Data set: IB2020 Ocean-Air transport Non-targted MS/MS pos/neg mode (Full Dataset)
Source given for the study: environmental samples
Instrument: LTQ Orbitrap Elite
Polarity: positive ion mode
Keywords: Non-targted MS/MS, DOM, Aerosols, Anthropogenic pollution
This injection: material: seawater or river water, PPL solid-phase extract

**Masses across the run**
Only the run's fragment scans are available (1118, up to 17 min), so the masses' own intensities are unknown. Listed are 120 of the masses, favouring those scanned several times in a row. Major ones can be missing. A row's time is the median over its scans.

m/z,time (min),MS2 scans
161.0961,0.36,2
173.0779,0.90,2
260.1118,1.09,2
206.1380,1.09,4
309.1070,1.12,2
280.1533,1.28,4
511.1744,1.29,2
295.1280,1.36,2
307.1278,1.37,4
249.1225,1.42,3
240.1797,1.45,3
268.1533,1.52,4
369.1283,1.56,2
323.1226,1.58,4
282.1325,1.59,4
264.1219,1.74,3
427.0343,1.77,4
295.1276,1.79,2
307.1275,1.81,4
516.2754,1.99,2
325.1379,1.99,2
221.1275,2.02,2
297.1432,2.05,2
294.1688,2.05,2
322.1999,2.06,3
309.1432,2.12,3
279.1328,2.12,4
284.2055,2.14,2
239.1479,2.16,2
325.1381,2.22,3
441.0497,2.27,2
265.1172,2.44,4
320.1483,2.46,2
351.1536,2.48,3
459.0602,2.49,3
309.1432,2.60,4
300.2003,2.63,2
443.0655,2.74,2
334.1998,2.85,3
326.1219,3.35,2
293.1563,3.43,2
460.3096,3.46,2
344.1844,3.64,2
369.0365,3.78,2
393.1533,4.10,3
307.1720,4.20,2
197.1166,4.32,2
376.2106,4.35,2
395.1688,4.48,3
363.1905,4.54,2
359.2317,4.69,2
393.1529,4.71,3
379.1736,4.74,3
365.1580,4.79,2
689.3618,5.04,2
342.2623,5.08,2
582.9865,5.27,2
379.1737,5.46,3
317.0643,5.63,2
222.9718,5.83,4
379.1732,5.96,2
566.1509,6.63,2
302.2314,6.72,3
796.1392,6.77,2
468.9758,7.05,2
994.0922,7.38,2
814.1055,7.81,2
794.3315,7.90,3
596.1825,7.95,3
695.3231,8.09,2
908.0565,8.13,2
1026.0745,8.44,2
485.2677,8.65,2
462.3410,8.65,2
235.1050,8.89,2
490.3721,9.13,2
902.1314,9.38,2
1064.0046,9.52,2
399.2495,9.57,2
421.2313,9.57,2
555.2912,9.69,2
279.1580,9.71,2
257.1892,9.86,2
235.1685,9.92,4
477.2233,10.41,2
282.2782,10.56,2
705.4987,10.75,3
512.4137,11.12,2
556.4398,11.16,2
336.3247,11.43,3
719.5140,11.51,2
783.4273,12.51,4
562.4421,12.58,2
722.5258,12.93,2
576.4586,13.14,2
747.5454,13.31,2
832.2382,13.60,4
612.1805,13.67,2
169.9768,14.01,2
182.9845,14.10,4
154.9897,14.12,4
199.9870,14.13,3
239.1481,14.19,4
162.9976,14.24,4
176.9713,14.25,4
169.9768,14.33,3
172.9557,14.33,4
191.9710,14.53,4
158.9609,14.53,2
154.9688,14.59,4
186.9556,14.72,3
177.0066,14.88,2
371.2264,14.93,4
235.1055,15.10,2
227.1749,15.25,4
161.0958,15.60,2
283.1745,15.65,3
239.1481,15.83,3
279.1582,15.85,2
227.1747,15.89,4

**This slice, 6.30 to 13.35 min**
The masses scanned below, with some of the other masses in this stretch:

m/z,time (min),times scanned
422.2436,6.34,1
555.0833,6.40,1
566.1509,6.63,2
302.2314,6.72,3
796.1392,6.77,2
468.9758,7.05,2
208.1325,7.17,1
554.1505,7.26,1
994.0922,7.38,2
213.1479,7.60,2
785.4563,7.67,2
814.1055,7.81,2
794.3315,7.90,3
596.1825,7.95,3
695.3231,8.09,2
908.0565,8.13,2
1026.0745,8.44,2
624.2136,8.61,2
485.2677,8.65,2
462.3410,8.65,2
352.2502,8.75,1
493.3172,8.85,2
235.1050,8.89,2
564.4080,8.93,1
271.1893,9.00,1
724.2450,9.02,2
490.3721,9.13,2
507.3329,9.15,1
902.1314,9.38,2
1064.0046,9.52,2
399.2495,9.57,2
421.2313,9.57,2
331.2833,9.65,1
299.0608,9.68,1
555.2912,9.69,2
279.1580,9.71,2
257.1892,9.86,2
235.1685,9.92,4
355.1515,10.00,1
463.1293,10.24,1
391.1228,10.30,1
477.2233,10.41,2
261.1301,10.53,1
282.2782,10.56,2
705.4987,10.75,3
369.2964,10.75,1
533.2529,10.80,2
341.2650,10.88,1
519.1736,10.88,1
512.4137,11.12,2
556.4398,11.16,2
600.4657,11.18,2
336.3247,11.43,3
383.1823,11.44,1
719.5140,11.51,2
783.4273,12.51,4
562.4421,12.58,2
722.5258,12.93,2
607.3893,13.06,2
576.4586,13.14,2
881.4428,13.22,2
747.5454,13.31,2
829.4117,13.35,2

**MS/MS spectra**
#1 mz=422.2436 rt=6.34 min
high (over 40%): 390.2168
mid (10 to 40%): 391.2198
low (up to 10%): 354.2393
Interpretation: Precursor loses CH4O to 390.2168. Ranked ion formulas (unconfirmed): C23H37NO4P+, score 0.14.

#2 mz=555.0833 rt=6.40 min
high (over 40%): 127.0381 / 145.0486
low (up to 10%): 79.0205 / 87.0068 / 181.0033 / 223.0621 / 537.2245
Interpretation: Fragments with one fitting formula: 145.0486 C6H9O4+, 127.0381 C6H7O3+. Ranked ion formulas (unconfirmed): C21H23N4O10S2+, score 0.14.

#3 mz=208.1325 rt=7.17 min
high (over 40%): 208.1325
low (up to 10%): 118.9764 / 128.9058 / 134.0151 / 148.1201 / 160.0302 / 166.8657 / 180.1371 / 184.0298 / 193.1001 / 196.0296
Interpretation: Best ion formula, uncertain: C12H18NO2+.

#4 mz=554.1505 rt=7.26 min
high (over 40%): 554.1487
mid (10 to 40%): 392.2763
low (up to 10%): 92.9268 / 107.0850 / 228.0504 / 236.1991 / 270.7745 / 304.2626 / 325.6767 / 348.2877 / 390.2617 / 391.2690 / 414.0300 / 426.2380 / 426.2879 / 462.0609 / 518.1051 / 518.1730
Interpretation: Precursor loses HCl to 518.1730. Fragments with one fitting formula: 107.0850 C8H11+.

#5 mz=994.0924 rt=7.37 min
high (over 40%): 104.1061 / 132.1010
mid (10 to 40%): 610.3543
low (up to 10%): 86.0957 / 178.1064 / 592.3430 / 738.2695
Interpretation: Fragments with one fitting formula: 132.1010 C6H14NO2+, 104.1061 C5H14NO+. Possible markers: 104.1061 (choline).

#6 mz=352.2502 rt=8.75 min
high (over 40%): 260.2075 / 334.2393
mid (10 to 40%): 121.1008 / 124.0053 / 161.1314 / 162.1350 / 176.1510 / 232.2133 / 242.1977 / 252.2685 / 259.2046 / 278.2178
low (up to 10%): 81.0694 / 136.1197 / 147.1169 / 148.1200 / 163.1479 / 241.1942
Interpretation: Precursor loses H2O to 334.2393. Fragments with one fitting formula: 161.1314 C12H17+, 121.1008 C9H13+, 81.0694 C6H9+.

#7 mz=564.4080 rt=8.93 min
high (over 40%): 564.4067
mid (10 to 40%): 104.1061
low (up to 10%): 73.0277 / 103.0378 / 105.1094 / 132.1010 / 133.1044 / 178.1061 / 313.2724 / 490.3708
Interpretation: Ranked ion formulas (unconfirmed): C29H58NO9+, score 0.62. If C29H58NO9+: assigned product ions: 490.3708 C26H52NO7+, 313.2724 C19H37O3+, 178.1061 C7H16NO4+, 73.0277 C3H5O2+.

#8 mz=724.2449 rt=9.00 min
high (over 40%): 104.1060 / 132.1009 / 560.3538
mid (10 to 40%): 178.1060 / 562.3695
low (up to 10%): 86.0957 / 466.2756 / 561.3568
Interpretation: Fragments with one fitting formula: 132.1009 C6H14NO2+, 104.1060 C5H14NO+. Possible markers: 104.1060 (choline).

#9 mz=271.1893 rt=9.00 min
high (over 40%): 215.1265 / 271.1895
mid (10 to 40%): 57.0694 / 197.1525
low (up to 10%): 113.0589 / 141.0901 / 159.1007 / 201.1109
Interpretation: C15H27O4+; most likely C15H26O4 as [M+H]+. No structure assigned.
Peak formulas, by exact mass: 57.0694 C4H9+; 113.0589 C6H9O2+; 141.0901 C8H13O2+; 159.1007 C8H15O3+; 197.1525 C12H21O2+ loss of C3H6O2; 201.1109 C10H17O4+ loss of C5H10; 215.1265 C11H19O4+ loss of C4H8; 271.1895 C15H27O4+ (precursor)

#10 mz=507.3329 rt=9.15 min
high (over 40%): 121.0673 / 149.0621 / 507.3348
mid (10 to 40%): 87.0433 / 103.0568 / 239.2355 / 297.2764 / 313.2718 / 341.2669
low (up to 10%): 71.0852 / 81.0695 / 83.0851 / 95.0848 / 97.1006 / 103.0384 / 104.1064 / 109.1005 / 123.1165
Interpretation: Fragments with one fitting formula: 109.1005 C8H13+, 103.0384 C4H7O3+, 97.1006 C7H13+, 95.0848 C7H11+, 87.0433 C4H7O2+. Ranked ion formulas (unconfirmed): C26H51O7S+, score 0.27.

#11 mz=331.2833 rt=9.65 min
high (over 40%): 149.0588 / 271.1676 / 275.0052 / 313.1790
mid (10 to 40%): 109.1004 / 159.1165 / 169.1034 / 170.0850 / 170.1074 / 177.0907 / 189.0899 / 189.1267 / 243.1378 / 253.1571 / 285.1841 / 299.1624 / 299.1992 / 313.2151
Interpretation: Best ion formula, uncertain: C19H39O4+. Another ion of the same compound would help confirm this.

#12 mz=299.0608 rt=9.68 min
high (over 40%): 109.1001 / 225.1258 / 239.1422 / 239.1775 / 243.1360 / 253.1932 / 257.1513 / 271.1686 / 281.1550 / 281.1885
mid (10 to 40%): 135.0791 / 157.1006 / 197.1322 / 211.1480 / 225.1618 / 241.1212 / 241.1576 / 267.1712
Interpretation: Fragments with one fitting formula: 135.0791 C9H11O+.

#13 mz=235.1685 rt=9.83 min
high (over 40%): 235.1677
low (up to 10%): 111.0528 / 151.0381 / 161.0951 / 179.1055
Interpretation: C15H23O2+; most likely C15H22O2 as [M+H]+. No structure assigned.
Peak formulas, by exact mass: 161.0951 C11H13O+ loss of C4H10O; 179.1055 C11H15O2+ loss of C4H8; 235.1677 C15H23O2+ (precursor)
Structure candidates for C15H22O2 [M+H]+, most likely first: butyl 4-tert-butylbenzoate, CCCCOC(=O)c1ccc(C(C)(C)C)cc1, p=0.07; 6-butoxy-2,4-dimethyl-3-prop-1-en-2-ylphenol, C=C(C)c1c(C)cc(OCCCC)c(O)c1C, p=0.03; other, p=0.90

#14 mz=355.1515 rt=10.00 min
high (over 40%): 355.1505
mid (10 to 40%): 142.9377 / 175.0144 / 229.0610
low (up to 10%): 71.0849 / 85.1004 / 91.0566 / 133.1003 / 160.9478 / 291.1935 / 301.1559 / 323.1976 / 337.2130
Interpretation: Fragments with one fitting formula: 85.1004 C6H13+, 71.0849 C5H11+.

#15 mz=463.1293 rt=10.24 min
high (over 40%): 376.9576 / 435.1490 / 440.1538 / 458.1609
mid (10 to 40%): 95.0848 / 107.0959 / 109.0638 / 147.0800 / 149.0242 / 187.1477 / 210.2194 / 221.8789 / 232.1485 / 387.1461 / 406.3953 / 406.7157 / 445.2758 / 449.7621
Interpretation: Fragments with one fitting formula: 109.0638 C7H9O+, 95.0848 C7H11+.

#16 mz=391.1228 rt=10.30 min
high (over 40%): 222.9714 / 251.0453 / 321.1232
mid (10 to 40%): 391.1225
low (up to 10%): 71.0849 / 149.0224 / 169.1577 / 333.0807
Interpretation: Fragments with one fitting formula: 169.1577 C11H21O+, 71.0849 C5H11+.

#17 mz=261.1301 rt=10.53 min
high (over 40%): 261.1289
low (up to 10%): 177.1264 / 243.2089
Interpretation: Ion formula C10H22NaO6+; adduct and structure open. Another ion of the same compound would help confirm this.

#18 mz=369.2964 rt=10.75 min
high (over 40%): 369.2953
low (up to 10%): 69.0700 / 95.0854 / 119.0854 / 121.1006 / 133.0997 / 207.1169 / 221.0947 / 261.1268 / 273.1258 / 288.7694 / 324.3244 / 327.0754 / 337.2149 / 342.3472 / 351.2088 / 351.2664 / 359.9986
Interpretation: Ion formula C20H42NaO4+; adduct and structure open. Another ion of the same compound would help confirm this.

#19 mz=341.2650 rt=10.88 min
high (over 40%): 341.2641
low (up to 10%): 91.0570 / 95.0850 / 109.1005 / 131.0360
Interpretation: Ion formula C18H38NaO4+; adduct and structure open. Another ion of the same compound would help confirm this.

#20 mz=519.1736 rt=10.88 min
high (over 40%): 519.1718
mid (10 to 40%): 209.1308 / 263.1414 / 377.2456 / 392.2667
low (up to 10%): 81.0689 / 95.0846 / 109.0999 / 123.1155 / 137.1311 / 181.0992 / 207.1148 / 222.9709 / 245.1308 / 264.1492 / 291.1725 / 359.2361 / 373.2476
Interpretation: Fragments with one fitting formula: 137.1311 C10H17+, 123.1155 C9H15+, 109.0999 C8H13+, 95.0846 C7H11+, 81.0689 C6H9+.

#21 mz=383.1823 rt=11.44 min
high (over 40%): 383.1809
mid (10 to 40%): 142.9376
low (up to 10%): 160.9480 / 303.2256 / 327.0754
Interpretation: Ranked ion formulas (unconfirmed): C17H36O3PS2+, score 0.33.

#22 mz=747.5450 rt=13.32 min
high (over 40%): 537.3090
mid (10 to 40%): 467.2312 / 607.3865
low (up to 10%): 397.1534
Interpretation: Ranked ion formulas (unconfirmed): C48H76O4P+, score 0.25; C38H75N4O10+, score 0.14.

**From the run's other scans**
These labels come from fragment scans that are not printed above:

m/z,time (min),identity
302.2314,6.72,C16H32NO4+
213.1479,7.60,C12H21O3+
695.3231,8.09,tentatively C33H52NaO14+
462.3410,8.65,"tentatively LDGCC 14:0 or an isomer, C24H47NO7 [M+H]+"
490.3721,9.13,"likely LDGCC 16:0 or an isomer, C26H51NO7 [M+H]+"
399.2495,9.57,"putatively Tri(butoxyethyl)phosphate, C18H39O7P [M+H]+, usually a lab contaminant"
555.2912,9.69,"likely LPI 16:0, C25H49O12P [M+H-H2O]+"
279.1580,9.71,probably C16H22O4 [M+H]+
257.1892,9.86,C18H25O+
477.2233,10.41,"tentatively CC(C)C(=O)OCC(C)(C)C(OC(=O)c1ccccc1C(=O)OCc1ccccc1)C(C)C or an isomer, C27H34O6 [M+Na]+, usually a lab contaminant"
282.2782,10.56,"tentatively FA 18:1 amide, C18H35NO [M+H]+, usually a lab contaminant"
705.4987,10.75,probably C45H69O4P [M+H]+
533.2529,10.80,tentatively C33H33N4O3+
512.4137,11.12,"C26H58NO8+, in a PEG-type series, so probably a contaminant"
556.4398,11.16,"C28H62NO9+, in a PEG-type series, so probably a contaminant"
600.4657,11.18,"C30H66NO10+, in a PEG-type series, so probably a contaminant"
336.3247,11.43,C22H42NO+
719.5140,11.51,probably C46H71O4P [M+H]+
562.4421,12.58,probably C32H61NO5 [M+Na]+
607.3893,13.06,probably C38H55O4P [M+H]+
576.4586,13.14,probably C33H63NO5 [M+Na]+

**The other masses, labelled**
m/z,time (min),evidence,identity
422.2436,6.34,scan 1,unassigned
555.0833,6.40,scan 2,unassigned
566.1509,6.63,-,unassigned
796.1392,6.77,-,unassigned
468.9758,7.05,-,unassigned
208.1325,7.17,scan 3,tentatively C12H18NO2+
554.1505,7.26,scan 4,unassigned
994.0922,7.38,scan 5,unassigned
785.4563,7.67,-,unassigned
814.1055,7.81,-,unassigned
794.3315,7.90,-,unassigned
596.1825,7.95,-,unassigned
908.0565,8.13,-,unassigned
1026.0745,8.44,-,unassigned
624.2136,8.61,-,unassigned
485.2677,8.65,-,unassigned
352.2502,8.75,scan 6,unassigned
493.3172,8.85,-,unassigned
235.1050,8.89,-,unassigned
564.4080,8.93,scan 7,unassigned
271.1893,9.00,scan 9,probably C15H26O4 [M+H]+
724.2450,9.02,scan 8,unassigned
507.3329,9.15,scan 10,unassigned
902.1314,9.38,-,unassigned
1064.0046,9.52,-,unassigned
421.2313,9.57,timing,"probably [M+Na]+ of the molecule that gives 399.2495 (putatively Tri(butoxyethyl)phosphate), usually a lab contaminant"
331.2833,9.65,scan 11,tentatively C19H39O4+
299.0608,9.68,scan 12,unassigned
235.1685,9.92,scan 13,probably C15H22O2 [M+H]+
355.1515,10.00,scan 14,unassigned
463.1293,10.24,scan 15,unassigned
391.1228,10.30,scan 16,unassigned
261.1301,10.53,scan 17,probably C10H22NaO6+
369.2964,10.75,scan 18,probably C20H42NaO4+
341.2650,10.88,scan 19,probably C18H38NaO4+
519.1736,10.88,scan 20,unassigned
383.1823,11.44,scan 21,unassigned
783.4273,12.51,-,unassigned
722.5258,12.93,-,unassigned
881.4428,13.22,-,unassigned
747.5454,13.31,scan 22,unassigned
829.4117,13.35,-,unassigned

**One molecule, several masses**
- At 9.57 min, 2 masses probably come from one molecule, putatively Tri(butoxyethyl)phosphate (C18H39O7P), usually a lab contaminant: 399.2495 [M+H]+ and 421.2313 [M+Na]+.